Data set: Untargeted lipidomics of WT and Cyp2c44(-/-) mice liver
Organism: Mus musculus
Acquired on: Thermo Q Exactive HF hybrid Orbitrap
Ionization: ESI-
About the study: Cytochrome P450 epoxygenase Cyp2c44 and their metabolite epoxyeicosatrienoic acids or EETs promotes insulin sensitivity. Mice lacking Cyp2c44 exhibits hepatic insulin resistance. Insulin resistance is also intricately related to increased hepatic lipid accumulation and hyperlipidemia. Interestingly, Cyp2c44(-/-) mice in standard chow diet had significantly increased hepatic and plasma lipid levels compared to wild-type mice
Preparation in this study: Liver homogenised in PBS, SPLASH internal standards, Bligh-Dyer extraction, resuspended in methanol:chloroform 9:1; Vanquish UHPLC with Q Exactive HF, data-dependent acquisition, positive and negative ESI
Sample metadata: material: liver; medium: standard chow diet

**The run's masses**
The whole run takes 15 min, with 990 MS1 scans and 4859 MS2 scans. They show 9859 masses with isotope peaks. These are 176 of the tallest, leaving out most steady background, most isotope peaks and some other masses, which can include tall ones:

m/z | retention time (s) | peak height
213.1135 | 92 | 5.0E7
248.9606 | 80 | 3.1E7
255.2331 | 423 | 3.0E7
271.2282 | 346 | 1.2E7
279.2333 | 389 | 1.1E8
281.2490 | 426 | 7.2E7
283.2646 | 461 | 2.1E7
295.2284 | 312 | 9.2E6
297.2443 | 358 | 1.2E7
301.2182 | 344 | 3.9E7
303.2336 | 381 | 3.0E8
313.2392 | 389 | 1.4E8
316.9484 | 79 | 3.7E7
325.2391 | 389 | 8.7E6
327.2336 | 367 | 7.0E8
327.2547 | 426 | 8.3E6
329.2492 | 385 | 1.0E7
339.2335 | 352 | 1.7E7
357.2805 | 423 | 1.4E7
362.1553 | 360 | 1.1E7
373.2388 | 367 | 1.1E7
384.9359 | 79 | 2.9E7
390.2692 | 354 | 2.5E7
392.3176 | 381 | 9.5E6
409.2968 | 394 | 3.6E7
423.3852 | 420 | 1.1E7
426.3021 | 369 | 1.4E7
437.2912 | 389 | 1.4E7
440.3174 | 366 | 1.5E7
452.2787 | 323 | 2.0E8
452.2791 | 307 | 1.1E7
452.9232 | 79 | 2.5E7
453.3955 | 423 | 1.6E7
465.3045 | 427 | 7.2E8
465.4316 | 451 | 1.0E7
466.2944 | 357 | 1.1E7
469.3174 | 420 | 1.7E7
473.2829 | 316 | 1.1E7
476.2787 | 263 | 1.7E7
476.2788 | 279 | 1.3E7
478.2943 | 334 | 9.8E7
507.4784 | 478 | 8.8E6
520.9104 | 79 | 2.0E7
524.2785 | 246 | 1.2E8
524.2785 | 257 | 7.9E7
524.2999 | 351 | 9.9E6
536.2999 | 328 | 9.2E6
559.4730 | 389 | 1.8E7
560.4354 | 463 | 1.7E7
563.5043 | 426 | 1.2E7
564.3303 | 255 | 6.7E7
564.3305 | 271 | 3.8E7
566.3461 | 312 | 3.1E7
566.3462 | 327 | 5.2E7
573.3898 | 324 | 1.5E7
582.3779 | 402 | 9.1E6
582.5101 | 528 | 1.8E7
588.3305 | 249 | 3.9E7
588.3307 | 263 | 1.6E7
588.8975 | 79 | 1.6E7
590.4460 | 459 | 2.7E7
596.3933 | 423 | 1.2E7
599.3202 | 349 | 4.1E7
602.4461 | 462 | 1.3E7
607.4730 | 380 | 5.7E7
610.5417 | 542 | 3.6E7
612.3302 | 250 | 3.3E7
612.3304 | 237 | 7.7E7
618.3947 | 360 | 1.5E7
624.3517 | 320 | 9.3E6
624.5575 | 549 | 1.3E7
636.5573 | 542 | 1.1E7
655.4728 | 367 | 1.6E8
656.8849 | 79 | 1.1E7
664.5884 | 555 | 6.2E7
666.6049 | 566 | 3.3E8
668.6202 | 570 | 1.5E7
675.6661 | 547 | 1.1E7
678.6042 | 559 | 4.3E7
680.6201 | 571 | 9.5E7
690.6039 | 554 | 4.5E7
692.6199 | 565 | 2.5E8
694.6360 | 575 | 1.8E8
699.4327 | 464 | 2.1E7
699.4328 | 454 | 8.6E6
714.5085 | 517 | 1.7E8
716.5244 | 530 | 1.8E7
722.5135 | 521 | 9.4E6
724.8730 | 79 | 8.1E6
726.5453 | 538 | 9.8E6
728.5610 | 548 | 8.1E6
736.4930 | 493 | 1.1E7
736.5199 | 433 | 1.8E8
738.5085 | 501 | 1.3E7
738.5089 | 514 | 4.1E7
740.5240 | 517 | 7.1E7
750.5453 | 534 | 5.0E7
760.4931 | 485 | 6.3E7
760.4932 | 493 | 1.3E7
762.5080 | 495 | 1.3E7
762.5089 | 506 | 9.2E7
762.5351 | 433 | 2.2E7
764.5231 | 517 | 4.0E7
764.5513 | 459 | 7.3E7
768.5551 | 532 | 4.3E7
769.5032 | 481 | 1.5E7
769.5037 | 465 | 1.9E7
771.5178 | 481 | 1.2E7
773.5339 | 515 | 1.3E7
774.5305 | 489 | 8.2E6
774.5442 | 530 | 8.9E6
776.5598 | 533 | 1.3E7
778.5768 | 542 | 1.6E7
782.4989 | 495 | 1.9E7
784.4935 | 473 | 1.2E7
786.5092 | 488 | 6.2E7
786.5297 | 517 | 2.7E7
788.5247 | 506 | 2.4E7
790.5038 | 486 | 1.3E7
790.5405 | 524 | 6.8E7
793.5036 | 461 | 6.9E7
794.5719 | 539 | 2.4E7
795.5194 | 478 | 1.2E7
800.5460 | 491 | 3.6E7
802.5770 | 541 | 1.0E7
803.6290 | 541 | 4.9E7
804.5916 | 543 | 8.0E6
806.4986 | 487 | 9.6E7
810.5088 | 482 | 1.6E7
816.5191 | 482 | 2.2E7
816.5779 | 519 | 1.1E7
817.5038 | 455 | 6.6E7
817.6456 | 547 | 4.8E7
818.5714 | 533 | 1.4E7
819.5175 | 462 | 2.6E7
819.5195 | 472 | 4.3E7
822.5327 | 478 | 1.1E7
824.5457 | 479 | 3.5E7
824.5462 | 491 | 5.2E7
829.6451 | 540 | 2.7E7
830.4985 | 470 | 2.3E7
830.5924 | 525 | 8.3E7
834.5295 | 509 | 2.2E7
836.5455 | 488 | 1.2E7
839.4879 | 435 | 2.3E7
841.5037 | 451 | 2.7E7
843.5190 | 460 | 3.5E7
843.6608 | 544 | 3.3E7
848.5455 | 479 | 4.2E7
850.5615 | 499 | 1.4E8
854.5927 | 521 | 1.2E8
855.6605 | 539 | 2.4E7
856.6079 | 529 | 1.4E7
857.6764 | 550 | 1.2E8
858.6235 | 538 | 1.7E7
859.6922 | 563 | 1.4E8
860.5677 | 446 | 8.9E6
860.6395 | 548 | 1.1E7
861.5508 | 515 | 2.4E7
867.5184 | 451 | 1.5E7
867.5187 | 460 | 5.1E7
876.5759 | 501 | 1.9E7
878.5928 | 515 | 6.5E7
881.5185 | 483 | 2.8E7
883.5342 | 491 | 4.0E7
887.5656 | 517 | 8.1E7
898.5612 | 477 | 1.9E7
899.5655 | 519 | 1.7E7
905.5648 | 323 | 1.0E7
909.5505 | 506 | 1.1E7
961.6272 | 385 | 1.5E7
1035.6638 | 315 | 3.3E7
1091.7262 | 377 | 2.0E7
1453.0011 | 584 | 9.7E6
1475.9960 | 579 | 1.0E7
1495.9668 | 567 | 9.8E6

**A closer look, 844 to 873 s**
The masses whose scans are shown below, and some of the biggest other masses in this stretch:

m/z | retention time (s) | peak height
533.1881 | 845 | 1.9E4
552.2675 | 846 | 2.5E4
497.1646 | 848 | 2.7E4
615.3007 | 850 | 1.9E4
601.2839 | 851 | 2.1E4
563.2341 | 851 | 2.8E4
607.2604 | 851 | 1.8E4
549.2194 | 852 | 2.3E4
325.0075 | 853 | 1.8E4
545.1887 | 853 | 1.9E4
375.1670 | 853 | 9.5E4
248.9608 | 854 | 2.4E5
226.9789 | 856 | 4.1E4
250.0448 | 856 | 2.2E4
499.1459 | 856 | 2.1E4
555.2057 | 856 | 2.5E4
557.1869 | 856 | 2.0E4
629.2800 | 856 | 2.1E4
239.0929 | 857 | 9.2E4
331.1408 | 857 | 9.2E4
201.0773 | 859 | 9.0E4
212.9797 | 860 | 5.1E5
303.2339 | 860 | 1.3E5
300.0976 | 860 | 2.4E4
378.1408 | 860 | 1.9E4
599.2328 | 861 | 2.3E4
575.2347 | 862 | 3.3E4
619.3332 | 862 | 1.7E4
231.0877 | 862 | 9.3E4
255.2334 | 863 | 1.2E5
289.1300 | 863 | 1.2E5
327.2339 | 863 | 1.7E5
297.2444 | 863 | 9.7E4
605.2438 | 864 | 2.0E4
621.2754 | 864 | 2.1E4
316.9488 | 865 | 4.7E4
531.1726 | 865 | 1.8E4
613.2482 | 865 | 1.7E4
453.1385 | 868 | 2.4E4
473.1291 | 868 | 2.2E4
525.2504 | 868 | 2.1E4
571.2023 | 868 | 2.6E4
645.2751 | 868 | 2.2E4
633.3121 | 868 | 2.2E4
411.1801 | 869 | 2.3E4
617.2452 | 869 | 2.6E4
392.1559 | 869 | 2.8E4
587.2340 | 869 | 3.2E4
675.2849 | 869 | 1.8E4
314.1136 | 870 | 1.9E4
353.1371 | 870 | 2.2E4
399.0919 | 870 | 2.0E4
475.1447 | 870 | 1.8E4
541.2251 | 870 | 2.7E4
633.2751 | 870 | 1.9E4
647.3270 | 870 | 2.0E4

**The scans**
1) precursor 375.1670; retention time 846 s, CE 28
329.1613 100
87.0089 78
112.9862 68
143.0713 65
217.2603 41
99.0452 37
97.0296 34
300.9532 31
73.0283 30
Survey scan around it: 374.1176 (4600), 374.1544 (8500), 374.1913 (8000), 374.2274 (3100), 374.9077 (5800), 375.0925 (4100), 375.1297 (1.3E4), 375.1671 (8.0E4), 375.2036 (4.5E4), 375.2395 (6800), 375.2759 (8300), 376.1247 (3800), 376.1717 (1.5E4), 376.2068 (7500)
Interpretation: Neutral losses: CH2O2 to 329.1613. Ion formula probably C17H27O9-. This scan alone may not settle the call. The spectrum may be mixed.

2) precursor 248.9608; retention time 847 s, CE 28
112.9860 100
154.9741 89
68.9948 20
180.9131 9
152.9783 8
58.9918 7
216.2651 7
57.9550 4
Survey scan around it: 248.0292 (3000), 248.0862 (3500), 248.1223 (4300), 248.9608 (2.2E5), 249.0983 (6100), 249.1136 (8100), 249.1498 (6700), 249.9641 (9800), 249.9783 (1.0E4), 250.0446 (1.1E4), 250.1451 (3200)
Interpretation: Likely inorganic or metal-containing ion.

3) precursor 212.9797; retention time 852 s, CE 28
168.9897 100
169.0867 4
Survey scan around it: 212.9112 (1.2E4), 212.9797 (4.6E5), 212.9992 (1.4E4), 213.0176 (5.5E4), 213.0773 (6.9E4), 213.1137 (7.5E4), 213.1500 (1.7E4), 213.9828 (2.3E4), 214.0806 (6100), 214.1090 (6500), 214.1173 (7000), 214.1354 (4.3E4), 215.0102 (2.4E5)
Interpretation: Neutral losses: CO2 to 168.9897. Tentatively PFBA, O=C(O)C(F)(F)C(F)(F)C(F)(F)F (C4HF7O2, [M-H]-).
Structure candidates for C4HF7O2 [M-H]-, most likely first: PFBA, O=C(O)C(F)(F)C(F)(F)C(F)(F)F: 58%; something else: 42%

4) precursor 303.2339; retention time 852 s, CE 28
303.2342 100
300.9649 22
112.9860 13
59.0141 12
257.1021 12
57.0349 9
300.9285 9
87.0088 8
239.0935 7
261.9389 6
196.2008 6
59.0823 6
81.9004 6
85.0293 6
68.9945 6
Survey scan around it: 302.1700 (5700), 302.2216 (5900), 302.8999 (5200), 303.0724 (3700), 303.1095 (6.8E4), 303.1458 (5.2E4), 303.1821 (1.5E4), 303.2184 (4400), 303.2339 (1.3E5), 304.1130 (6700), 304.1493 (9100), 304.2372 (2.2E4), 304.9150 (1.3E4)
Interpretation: Composition C20H31O2-; not identified further. This scan alone may not settle the call. The spectrum may be mixed.

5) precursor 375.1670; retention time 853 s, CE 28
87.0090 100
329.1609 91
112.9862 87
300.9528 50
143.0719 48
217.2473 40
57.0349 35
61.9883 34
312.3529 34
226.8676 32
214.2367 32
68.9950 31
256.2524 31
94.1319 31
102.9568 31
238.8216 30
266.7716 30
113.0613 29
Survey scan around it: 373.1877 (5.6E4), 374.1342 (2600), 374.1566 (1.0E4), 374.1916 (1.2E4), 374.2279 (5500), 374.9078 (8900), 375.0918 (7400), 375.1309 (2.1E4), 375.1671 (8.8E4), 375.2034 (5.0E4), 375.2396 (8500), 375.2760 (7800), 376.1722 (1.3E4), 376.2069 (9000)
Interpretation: Neutral losses: CH2O2 to 329.1609. Assigned product ions: 329.1609 C16H25O7-, 143.0719 C7H11O3-, 87.0090 C3H3O3-. Ion formula probably C17H27O9-. Some main peaks are unassigned, so the spectrum may be mixed. The spectrum may be mixed.

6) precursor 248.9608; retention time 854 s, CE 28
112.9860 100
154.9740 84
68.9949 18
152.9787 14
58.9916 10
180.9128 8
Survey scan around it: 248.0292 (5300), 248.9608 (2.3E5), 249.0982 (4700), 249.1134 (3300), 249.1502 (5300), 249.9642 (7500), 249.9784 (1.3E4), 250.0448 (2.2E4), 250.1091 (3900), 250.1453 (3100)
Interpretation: Likely inorganic or metal-containing ion.

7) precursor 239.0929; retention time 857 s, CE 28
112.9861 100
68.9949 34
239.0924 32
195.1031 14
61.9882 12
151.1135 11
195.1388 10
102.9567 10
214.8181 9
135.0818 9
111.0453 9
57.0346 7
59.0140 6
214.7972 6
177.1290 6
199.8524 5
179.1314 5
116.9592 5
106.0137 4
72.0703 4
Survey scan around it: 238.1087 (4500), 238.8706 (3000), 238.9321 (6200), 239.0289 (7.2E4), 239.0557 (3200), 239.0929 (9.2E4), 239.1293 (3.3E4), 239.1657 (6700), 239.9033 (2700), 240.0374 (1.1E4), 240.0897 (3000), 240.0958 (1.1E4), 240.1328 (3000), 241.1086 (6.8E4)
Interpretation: Composition C12H15O5-; not identified further. Another ion of the same compound would help confirm this. Some main peaks are unassigned, so the spectrum may be mixed. The spectrum may be mixed.

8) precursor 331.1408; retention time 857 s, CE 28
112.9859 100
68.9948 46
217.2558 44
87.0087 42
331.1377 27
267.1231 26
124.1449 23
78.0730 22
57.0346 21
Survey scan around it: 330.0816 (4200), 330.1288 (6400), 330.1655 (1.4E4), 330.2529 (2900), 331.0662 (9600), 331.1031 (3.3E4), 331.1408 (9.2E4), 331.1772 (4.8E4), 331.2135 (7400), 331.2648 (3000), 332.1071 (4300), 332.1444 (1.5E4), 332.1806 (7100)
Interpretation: Ion formula probably C15H23O8-. Another ion of the same compound would help confirm this. Some main peaks are unassigned, so the spectrum may be mixed. The spectrum may be mixed.

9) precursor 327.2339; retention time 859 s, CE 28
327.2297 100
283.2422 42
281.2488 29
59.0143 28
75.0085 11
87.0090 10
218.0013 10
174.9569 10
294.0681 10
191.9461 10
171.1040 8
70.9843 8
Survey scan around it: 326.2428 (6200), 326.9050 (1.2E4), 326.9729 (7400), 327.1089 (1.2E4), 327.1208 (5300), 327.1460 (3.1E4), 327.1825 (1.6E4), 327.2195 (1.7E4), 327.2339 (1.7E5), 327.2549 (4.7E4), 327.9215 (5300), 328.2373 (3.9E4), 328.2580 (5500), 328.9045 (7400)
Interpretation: By mass alone: 87.0090 C3H3O3-, 75.0085 C2H3O3-, 59.0143 C2H3O2-. No formula scored well. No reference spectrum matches.

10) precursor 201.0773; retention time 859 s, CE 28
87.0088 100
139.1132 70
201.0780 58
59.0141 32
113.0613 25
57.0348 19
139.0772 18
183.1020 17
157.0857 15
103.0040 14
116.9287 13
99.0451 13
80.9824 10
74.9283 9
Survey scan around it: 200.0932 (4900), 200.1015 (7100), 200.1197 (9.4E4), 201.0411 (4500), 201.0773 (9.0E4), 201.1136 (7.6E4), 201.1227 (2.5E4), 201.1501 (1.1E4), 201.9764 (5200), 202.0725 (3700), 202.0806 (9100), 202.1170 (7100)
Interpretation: Ion formula probably C9H13O5-. This scan alone may not settle the call. The spectrum may be mixed.

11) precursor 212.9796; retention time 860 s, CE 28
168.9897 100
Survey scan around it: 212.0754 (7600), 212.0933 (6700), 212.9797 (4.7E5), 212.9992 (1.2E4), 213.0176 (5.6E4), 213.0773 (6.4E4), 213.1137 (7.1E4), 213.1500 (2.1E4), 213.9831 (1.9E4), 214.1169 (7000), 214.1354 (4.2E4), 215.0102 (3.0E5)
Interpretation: Neutral losses: CO2 to 168.9897. Tentatively PFBA, O=C(O)C(F)(F)C(F)(F)C(F)(F)F (C4HF7O2, [M-H]-).
Structure candidates for C4HF7O2 [M-H]-, most likely first: PFBA, O=C(O)C(F)(F)C(F)(F)C(F)(F)F: 58%; something else: 42%

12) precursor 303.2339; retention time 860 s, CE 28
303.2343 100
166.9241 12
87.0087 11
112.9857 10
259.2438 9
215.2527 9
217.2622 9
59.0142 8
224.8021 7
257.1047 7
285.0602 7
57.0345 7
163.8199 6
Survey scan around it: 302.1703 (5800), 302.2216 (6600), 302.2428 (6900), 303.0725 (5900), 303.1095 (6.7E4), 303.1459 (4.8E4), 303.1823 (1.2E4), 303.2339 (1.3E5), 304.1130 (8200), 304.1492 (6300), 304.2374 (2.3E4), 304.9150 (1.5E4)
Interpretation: Neutral losses: CO2 to 259.2438. Ion formula probably C20H31O2-. This scan alone may not settle the call. The spectrum may be mixed.

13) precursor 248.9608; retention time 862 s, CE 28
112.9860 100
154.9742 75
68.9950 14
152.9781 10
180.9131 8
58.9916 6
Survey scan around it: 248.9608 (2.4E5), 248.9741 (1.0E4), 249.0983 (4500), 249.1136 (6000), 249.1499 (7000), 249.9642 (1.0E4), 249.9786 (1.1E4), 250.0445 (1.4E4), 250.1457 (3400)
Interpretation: Likely inorganic or metal-containing ion.

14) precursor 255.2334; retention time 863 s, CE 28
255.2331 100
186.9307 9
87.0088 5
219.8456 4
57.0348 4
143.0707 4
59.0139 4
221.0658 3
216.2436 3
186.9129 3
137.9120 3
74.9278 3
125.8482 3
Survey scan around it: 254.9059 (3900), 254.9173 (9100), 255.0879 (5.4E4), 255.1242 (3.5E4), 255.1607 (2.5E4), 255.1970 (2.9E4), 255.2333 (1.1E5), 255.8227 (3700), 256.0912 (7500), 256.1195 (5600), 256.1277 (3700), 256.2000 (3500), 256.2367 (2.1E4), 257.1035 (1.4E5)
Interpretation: Fragments: 59.0139 C2H3O2-, 57.0348 C3H5O-. Ion formula probably C16H31O2-. The spectrum may be mixed.

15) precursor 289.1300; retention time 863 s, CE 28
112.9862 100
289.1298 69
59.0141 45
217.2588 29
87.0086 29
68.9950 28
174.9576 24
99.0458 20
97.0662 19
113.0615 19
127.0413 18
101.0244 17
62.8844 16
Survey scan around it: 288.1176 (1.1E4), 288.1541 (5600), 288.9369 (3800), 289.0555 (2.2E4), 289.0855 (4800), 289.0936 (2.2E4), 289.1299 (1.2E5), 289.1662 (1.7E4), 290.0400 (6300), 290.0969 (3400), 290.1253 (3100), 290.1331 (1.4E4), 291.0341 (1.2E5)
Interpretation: Ion formula probably C13H21O7-. This scan alone may not settle the call.

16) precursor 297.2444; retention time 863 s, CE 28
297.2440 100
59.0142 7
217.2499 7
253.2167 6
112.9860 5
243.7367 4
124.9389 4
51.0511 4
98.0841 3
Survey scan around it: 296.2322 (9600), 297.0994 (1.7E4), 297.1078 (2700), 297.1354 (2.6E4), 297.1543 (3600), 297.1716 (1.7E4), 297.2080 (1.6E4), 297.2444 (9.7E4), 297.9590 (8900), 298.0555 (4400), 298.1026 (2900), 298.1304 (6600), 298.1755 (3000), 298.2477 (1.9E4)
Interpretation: Peaks explained: 253.2167 C16H29O2-, 59.0142 C2H3O2-. Ion formula probably C18H33O3-.

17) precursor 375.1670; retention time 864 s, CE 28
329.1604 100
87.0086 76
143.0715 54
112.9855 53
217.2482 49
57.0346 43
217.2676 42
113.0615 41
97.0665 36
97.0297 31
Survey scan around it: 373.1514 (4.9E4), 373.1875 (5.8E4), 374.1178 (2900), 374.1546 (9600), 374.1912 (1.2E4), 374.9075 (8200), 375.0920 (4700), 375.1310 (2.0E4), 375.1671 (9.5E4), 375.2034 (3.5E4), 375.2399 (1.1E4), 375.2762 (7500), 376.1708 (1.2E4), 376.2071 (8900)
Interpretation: Neutral losses: CH2O2 to 329.1604. Ion formula probably C17H27O9-. This scan alone may not settle the call.

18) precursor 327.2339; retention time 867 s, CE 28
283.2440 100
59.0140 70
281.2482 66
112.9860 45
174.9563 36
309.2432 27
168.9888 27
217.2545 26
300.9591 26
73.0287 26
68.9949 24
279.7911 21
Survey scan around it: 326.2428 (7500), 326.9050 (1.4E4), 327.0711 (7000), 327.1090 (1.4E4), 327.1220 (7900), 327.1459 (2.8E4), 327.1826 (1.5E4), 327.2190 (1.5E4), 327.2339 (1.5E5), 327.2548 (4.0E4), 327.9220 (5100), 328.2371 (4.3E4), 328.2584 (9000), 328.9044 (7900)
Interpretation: Neutral losses: CO2 to 283.2440. Fragments: 283.2440 C21H31-, 59.0140 C2H3O2-. Tentatively the lipid FA 22:6 (C22H32O2, [M-H]-).

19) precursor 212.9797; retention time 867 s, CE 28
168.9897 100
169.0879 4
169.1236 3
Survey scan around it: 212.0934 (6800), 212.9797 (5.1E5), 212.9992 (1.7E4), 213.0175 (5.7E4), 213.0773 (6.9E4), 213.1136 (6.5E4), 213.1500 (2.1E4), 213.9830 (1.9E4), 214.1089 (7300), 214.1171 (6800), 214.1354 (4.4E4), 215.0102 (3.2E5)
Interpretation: Neutral losses: CO2 to 168.9897. Tentatively PFBA, O=C(O)C(F)(F)C(F)(F)C(F)(F)F (C4HF7O2, [M-H]-).
Structure candidates for C4HF7O2 [M-H]-, most likely first: PFBA, O=C(O)C(F)(F)C(F)(F)C(F)(F)F: 58%; something else: 42%

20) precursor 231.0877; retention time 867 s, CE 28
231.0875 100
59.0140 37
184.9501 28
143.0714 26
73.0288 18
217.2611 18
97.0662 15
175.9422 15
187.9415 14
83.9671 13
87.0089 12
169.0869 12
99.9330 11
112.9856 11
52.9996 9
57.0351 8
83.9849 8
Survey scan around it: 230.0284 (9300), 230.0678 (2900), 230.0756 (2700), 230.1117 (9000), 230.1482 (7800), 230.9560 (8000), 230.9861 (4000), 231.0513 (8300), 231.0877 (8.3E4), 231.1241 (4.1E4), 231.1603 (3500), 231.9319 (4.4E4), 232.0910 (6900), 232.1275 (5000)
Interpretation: Ion formula probably C10H15O6-. This scan alone may not settle the call.

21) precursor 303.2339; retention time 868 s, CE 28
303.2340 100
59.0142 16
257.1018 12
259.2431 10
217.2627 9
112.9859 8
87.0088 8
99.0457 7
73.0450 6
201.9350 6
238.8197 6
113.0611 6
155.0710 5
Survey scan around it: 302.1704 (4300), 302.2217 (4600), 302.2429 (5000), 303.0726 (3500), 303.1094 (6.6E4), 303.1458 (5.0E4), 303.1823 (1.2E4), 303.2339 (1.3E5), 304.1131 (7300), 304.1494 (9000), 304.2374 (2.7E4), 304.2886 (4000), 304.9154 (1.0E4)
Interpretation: Neutral losses: CO2 to 259.2431. Fragments: 259.2431 C19H31-, 59.0142 C2H3O2-. Ion formula probably C20H31O2-. The spectrum may be mixed.

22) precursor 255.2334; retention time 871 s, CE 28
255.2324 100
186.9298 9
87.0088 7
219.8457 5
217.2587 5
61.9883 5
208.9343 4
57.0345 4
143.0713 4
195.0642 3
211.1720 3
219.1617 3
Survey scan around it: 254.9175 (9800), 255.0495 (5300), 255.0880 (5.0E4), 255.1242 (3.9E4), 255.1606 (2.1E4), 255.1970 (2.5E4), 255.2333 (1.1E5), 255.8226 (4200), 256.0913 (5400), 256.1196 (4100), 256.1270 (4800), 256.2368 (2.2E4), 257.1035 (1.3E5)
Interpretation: Ion formula probably C16H31O2-. The spectrum may be mixed.

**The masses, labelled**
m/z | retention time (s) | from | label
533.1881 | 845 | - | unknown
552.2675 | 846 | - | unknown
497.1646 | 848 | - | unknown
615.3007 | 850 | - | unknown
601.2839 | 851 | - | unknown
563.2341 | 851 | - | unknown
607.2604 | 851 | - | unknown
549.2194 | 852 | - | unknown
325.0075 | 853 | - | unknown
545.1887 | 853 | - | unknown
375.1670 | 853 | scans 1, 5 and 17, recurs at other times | tentatively C17H27O9- (the spectrum may be mixed) (perhaps background, or a peak's tail)
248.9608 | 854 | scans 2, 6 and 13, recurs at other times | probably an inorganic or metal-containing ion (perhaps background, or a peak's tail)
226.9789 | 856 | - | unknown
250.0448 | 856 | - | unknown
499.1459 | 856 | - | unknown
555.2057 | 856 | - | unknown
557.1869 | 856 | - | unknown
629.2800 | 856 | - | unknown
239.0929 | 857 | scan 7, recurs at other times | probably C12H15O5- (the spectrum may be mixed) (perhaps background, or a peak's tail)
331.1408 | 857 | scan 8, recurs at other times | tentatively C15H23O8- (the spectrum may be mixed) (perhaps background, or a peak's tail)
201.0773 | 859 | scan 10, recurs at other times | tentatively C9H13O5- (the spectrum may be mixed) (perhaps background, or a peak's tail)
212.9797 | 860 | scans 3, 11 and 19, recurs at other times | tentatively PFBA, C4HF7O2 [M-H]-, usually a lab contaminant (perhaps background, or a peak's tail)
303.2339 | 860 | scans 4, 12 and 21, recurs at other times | probably C20H31O2- (the spectrum may be mixed) (perhaps background, or a peak's tail)
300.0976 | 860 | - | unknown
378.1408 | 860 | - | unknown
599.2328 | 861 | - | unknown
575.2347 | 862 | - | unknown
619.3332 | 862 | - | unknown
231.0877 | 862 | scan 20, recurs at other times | tentatively C10H15O6- (perhaps background, or a peak's tail)
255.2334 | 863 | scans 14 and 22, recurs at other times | tentatively C16H31O2- (the spectrum may be mixed) (perhaps background, or a peak's tail)
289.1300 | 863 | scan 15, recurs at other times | tentatively C13H21O7- (perhaps background, or a peak's tail)
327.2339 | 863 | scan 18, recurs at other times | tentatively FA 22:6, C22H32O2 [M-H]- (perhaps background, or a peak's tail)
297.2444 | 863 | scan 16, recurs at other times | tentatively C18H33O3- (perhaps background, or a peak's tail)
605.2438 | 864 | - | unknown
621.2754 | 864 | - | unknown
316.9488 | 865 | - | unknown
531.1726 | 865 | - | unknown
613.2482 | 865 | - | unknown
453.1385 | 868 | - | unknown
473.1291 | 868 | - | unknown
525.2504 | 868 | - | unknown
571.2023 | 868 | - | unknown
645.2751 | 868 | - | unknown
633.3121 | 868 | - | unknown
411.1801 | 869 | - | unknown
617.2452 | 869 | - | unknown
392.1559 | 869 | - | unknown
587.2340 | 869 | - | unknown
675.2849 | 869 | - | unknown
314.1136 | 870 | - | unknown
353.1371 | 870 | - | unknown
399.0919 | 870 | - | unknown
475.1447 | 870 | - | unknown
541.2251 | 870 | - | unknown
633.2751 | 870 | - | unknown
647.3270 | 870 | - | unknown